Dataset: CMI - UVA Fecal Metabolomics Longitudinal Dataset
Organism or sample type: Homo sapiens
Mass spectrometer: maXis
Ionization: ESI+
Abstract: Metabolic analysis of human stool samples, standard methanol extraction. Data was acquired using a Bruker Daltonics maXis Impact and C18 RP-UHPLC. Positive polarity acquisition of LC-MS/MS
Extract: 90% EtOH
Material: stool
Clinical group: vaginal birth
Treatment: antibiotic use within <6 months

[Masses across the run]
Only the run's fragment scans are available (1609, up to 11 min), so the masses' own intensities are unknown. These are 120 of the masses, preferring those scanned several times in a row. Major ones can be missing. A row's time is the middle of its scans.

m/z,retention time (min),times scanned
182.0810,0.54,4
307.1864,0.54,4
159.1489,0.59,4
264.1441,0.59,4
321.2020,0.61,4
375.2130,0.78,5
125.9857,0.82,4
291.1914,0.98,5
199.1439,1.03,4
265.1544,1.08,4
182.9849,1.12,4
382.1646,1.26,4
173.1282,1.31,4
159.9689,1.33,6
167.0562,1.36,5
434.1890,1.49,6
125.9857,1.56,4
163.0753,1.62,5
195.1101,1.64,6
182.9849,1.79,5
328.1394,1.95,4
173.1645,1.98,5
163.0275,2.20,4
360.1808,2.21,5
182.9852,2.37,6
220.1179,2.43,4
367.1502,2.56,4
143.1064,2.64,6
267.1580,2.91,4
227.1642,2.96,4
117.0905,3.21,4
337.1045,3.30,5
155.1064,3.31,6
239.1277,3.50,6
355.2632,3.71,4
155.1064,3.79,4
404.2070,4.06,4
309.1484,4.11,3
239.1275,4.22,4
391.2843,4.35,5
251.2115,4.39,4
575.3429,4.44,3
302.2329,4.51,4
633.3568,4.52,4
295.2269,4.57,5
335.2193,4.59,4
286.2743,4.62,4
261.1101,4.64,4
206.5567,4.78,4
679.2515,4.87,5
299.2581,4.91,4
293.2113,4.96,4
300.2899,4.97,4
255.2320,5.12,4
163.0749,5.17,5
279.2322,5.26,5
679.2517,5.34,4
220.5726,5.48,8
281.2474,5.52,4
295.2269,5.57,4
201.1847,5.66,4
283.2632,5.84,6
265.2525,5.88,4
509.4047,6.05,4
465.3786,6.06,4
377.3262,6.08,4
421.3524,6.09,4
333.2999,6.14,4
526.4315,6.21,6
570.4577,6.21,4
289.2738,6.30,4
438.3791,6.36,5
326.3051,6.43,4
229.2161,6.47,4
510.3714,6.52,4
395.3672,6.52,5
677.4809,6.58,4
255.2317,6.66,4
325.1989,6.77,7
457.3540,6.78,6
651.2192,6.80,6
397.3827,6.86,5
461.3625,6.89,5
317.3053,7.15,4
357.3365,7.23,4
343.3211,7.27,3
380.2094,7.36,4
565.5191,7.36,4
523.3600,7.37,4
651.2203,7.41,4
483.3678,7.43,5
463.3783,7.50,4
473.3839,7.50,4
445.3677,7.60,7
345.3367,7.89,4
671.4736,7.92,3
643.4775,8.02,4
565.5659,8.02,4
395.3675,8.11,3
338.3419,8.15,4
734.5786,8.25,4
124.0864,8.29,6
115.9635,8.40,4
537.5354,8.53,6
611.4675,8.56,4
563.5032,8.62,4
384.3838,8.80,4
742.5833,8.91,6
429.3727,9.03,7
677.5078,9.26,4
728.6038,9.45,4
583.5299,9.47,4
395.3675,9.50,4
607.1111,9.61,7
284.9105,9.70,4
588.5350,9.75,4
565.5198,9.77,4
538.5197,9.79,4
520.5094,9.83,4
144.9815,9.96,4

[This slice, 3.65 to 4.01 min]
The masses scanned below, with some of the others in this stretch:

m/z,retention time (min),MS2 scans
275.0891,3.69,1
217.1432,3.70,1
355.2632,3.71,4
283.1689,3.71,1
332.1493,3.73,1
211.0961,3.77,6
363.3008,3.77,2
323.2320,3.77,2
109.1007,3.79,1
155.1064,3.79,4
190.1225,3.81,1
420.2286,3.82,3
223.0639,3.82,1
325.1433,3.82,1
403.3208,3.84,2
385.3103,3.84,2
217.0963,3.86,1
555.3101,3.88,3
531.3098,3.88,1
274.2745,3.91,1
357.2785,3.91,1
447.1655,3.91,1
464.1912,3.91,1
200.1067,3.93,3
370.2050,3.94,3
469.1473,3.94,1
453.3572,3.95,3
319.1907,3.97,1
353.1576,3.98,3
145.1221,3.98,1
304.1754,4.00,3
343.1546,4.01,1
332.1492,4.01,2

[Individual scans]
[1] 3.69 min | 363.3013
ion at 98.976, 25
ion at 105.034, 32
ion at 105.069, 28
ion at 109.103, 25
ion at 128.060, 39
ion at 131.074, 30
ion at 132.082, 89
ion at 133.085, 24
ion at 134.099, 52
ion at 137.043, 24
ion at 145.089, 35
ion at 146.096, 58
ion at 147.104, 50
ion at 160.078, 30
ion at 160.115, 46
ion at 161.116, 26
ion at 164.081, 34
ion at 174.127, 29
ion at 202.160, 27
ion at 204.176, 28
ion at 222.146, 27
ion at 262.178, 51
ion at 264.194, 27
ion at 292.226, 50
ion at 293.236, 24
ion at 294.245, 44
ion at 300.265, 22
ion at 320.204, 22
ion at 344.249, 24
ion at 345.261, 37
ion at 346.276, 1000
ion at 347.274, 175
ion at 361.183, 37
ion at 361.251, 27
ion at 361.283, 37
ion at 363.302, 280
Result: Tentative composition C22H39N2O2+. A better scan would help confirm this.

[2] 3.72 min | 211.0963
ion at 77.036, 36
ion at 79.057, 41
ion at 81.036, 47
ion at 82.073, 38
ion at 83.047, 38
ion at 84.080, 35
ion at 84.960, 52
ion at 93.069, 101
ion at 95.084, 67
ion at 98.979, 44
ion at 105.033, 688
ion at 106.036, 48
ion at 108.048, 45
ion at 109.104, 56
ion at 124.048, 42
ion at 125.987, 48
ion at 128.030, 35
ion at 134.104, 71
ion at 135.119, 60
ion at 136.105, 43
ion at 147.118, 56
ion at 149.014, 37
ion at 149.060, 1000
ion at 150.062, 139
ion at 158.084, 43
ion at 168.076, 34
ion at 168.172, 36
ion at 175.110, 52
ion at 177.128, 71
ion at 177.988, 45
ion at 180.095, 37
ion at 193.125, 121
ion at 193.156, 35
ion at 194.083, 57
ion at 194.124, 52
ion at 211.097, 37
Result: Ion C11H15O4+, likely [M+H]+ of C11H14O4; structure open.
Peak formulas, by exact mass:
- 93.069: C7H9+
- 95.084: C7H11+
- 105.033: C7H5O+
- 149.060: C9H9O2+ (loss of C2H6O2)
- 211.097: C11H15O4+ (precursor)
Possible structures for C11H14O4 [M+H]+ (probability):
- 2-(2-Hydroxyethoxy)ethyl benzoate, O=C(OCCOCCO)c1ccccc1 38%
- 2-(methoxymethoxy)ethyl benzoate, COCOCCOC(=O)c1ccccc1 27%
- other 35%

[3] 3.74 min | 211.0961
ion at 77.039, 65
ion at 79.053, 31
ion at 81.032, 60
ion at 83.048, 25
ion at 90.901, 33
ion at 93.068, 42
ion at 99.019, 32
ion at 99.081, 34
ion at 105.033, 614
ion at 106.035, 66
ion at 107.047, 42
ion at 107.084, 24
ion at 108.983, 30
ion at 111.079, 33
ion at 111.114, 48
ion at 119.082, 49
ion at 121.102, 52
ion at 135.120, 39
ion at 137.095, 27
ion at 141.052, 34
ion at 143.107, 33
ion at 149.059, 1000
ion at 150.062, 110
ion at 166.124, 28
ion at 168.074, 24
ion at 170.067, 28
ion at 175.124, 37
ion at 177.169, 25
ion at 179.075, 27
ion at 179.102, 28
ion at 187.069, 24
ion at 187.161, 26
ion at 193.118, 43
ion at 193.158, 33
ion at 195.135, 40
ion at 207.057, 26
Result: Ion C11H15O4+, likely [M+H]+ of C11H14O4; structure open. A better scan would help confirm this.
Peak formulas, by exact mass:
- 105.033: C7H5O+
- 149.059: C9H9O2+ (loss of C2H6O2)
Possible structures for C11H14O4 [M+H]+ (probability):
- 2-(2-Hydroxyethoxy)ethyl benzoate, O=C(OCCOCCO)c1ccccc1 34%
- 2-(methoxymethoxy)ethyl benzoate, COCOCCOC(=O)c1ccccc1 24%
- other 42%

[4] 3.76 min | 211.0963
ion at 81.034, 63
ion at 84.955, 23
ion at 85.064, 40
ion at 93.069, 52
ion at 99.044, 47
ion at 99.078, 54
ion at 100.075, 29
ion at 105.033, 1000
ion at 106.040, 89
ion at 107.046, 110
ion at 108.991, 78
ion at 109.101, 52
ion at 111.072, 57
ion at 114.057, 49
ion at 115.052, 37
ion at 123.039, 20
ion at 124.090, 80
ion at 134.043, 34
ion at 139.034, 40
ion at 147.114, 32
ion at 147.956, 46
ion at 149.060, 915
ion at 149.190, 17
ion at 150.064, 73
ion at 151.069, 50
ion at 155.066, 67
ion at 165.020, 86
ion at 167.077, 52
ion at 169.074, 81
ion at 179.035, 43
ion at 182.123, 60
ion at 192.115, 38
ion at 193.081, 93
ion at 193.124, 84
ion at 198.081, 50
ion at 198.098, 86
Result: Ion C11H15O4+, likely [M+H]+ of C11H14O4; structure open.

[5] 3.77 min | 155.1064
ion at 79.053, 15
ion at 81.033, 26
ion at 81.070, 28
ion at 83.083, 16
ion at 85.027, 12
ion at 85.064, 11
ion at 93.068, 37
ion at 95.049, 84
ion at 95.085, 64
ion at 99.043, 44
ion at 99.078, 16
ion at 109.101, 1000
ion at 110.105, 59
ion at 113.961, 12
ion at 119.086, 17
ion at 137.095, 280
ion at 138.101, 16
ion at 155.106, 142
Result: Ion C9H15O2+, likely [M+H]+ of C9H14O2; structure open.
Peak formulas, by exact mass:
- 95.049: C6H7O+ (loss of C3H8O)
- 95.085: C7H11+ (loss of C2H4O2)
- 99.043: C5H7O2+ (loss of C4H8)
- 109.101: C8H13+ (loss of CH2O2)
- 137.095: C9H13O+ (loss of H2O)
- 155.106: C9H15O2+ (precursor)
Possible structures for C9H14O2 [M+H]+ (probability):
- 2-nonen-4-olide, CCCCCC1C=CC(=O)O1 43%
- 2-butan-2-yl-2,3-dihydropyran-6-one, CCC(C)C1CC=CC(=O)O1 5%
- 2-butyl-3-methyl-2H-furan-5-one, CCCCC1OC(=O)C=C1C 3%
- other 49%

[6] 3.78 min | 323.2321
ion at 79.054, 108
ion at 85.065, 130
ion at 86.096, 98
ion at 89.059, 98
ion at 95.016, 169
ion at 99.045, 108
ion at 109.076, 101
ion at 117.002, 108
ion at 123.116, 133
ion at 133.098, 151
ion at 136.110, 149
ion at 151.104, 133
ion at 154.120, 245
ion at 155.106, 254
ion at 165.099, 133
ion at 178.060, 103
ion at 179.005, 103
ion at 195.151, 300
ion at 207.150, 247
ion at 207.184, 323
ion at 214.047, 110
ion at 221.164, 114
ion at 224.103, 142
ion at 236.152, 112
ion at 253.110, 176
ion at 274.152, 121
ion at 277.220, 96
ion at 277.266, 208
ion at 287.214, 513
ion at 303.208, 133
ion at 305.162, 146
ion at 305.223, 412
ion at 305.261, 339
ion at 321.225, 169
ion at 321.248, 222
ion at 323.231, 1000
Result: Tentative composition C18H31N2O3+. A better scan would help confirm this.

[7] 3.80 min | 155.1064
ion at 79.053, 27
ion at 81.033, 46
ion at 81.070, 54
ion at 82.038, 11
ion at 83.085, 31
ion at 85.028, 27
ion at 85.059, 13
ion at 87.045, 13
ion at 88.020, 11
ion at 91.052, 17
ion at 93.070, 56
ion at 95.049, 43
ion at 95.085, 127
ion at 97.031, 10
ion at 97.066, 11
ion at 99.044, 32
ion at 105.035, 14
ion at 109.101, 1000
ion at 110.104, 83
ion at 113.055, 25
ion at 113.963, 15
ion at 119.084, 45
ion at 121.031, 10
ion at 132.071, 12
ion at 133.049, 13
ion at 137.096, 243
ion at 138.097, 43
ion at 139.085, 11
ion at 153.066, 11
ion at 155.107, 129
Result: Composition C9H15O2+; not identified further.
Peak formulas, by exact mass:
- 81.033: C5H5O+ (loss of C4H10O)
- 81.070: C6H9+ (loss of C3H6O2)
- 93.070: C7H9+ (loss of C2H6O2)
- 95.049: C6H7O+ (loss of C3H8O)
- 95.085: C7H11+ (loss of C2H4O2)
- 109.101: C8H13+ (loss of CH2O2)
- 137.096: C9H13O+ (loss of H2O)
- 155.107: C9H15O2+ (precursor)

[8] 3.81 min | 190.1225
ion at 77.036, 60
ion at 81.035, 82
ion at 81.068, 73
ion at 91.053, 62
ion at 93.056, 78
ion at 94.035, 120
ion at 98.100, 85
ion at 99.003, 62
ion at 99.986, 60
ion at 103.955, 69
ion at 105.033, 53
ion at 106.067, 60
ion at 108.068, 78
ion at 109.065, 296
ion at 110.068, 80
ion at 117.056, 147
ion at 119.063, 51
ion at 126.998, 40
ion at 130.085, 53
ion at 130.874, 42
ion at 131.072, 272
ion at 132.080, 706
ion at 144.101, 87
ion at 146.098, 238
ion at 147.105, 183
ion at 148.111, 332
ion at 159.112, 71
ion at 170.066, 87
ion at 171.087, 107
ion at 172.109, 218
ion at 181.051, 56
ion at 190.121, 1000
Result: Composition C12H16NO+; not identified further.
Peak formulas, by exact mass:
- 93.056: C6H7N+•
- 105.033: C7H5O+ (loss of C5H11N)
- 109.065: C7H9O+ (loss of C5H7N)
- 117.056: C8H7N+•
- 131.072: C9H9N+•
- 132.080: C9H10N+ (loss of C3H6O)
- 147.105: C10H13N+•
- 148.111: C10H14N+ (loss of C2H2O)
- 190.121: C12H16NO+ (precursor)

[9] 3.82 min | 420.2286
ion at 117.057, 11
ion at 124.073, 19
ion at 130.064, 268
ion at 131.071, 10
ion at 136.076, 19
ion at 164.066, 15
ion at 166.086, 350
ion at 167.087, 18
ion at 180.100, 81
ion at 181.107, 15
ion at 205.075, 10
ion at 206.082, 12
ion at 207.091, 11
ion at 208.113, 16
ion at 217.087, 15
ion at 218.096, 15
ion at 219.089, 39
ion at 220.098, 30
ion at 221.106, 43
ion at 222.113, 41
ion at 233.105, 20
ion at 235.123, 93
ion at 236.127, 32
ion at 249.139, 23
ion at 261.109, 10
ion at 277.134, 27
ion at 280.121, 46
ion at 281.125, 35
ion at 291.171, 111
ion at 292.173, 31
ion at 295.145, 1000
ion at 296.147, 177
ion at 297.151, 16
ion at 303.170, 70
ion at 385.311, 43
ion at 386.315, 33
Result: Tentative composition C25H30N3O3+.

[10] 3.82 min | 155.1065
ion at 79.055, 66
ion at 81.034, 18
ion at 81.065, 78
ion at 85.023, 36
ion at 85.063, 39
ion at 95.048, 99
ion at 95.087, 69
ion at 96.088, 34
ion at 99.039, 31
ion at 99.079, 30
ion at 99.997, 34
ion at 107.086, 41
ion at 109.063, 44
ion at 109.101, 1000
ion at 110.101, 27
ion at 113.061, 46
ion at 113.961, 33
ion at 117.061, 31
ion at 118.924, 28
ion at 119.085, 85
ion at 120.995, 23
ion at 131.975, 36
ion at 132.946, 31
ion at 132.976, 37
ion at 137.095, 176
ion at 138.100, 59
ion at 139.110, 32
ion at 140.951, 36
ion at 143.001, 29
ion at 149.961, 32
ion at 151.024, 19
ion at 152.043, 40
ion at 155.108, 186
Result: Ion C9H15O2+, likely [M+H]+ of C9H14O2; structure open. A better scan would help confirm this.
Peak formulas, by exact mass:
- 79.055: C6H7+ (loss of C3H8O2)
- 109.101: C8H13+ (loss of CH2O2)
- 119.085: C9H11+ (loss of 2 H2O)
- 137.095: C9H13O+ (loss of H2O)
- 155.108: C9H15O2+ (precursor)

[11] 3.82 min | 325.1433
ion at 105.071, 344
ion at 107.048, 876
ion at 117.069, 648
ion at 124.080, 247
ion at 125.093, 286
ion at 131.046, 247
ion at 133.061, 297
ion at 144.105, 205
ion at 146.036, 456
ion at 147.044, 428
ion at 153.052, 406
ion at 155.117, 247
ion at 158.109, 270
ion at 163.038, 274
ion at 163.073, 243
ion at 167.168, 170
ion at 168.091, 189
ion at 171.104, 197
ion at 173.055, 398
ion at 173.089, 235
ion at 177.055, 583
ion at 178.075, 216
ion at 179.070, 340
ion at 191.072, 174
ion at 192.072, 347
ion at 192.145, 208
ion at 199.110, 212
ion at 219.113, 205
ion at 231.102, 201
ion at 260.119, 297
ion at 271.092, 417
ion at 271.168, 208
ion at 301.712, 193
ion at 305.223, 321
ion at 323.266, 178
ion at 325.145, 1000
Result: Fragments with one fitting formula: 117.069 C9H9+.

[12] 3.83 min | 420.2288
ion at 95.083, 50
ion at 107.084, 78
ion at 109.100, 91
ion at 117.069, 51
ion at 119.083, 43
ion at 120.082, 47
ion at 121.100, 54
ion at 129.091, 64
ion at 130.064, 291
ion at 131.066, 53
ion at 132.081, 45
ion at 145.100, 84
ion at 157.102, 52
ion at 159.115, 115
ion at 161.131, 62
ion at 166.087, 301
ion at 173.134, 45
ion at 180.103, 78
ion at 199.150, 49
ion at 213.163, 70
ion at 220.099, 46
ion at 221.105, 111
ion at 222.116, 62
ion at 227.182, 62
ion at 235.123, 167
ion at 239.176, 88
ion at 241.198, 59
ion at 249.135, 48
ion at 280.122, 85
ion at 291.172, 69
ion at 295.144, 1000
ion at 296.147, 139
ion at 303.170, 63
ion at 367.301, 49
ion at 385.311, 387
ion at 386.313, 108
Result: Fragments with one fitting formula: 129.091 C7H13O2+, 121.100 C9H13+.

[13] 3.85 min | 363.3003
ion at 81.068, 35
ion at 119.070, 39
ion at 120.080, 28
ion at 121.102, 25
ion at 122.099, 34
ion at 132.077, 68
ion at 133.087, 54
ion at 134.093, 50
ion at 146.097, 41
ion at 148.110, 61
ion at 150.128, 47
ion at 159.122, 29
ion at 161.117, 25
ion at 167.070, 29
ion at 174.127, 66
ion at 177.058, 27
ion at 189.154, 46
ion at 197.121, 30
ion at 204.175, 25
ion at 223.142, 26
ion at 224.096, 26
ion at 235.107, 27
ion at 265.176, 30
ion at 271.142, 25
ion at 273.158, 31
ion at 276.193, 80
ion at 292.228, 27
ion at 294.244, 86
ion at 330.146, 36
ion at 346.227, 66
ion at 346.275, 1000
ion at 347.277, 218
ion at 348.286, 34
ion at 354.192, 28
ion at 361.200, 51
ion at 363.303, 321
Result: Tentative composition C22H39N2O2+.

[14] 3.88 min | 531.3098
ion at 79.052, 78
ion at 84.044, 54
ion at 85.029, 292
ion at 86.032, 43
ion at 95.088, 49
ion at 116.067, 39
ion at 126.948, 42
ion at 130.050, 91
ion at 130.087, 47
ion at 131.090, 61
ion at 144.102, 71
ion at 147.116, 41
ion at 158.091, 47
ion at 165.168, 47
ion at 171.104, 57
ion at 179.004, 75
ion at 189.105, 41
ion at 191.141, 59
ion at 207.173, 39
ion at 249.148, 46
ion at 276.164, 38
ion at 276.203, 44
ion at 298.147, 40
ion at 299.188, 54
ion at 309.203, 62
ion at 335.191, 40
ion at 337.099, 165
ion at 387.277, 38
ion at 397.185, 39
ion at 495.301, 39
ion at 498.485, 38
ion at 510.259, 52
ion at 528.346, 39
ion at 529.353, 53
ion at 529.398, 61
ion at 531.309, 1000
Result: Fragments with one fitting formula: 144.102 C7H14NO2+, 130.050 C5H8NO3+, 84.044 C4H6NO+. Often a marker: 84.044 (glutamate or glutamine fragment); isomers are possible.

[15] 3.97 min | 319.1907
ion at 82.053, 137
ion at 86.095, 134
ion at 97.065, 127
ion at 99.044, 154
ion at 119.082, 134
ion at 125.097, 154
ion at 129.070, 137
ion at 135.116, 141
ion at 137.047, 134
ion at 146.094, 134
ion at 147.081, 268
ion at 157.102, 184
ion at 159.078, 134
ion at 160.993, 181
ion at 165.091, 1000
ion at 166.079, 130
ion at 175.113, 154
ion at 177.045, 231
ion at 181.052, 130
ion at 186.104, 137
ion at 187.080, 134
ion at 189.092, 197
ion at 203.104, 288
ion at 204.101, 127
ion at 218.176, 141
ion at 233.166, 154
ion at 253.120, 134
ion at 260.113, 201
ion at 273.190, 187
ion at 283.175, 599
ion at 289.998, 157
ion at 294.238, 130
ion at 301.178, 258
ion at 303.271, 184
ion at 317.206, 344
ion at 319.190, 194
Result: Precursor loses H2O to 301.178. Fragments with one fitting formula: 135.116 C10H15+, 99.044 C5H7O2+.

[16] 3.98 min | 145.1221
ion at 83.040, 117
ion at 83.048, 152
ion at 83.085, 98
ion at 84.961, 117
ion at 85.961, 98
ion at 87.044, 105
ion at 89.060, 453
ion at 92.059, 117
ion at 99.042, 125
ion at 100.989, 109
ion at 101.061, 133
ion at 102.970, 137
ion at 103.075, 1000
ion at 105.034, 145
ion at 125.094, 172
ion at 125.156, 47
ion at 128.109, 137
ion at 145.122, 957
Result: Ion C8H17O2+, likely [M+H]+ of C8H16O2; structure open.
Peak formulas, by exact mass:
- 83.048: C5H7O+
- 83.085: C6H11+ (loss of C2H6O2)
- 87.044: C4H7O2+ (loss of C4H10)
- 103.075: C5H11O2+ (loss of C3H6)
- 145.122: C8H17O2+ (precursor)
Possible structures for C8H16O2 [M+H]+ (probability):
- Methyl heptanoate, CCCCCCC(=O)OC 36%
- Hexyl acetate, CCCCCCOC(C)=O 14%
- octanoate, CCCCCCCC(=O)O 7%
- other 43%

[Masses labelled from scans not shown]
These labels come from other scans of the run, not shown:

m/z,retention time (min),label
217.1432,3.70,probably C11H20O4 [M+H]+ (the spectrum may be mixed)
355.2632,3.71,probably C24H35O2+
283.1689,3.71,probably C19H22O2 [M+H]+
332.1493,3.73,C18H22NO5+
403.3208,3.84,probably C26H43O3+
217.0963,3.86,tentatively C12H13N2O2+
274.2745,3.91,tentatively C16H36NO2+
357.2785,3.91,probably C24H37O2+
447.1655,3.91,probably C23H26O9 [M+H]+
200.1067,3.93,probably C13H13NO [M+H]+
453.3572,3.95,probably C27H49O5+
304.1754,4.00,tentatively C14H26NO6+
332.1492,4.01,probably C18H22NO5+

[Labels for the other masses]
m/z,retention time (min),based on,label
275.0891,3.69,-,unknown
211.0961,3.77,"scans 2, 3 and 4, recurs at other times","probably C11H14O4 [M+H]+ (perhaps background, or a peak's tail)"
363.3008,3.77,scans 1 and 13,tentatively C22H39N2O2+
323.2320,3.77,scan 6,tentatively C18H31N2O3+
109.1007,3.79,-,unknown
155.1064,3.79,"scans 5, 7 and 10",probably C9H14O2 [M+H]+
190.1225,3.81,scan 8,C12H16NO+
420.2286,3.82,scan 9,tentatively C25H30N3O3+
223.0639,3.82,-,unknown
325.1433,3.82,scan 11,unknown
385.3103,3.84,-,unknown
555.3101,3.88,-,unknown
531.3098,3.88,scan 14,unknown
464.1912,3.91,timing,probably [M+NH4]+ of the molecule that gives 447.1655 (C23H26O9)
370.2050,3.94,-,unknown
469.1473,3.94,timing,probably [M+Na]+ of the molecule that gives 447.1655 (C23H26O9)
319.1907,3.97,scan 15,unknown
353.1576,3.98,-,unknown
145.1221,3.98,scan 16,probably C8H16O2 [M+H]+
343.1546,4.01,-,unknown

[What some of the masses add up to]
- At 3.91 min, 3 masses probably come from one molecule, C23H26O9: 447.1655 [M+H]+, 469.1473 [M+Na]+ and 464.1912 [M+NH4]+.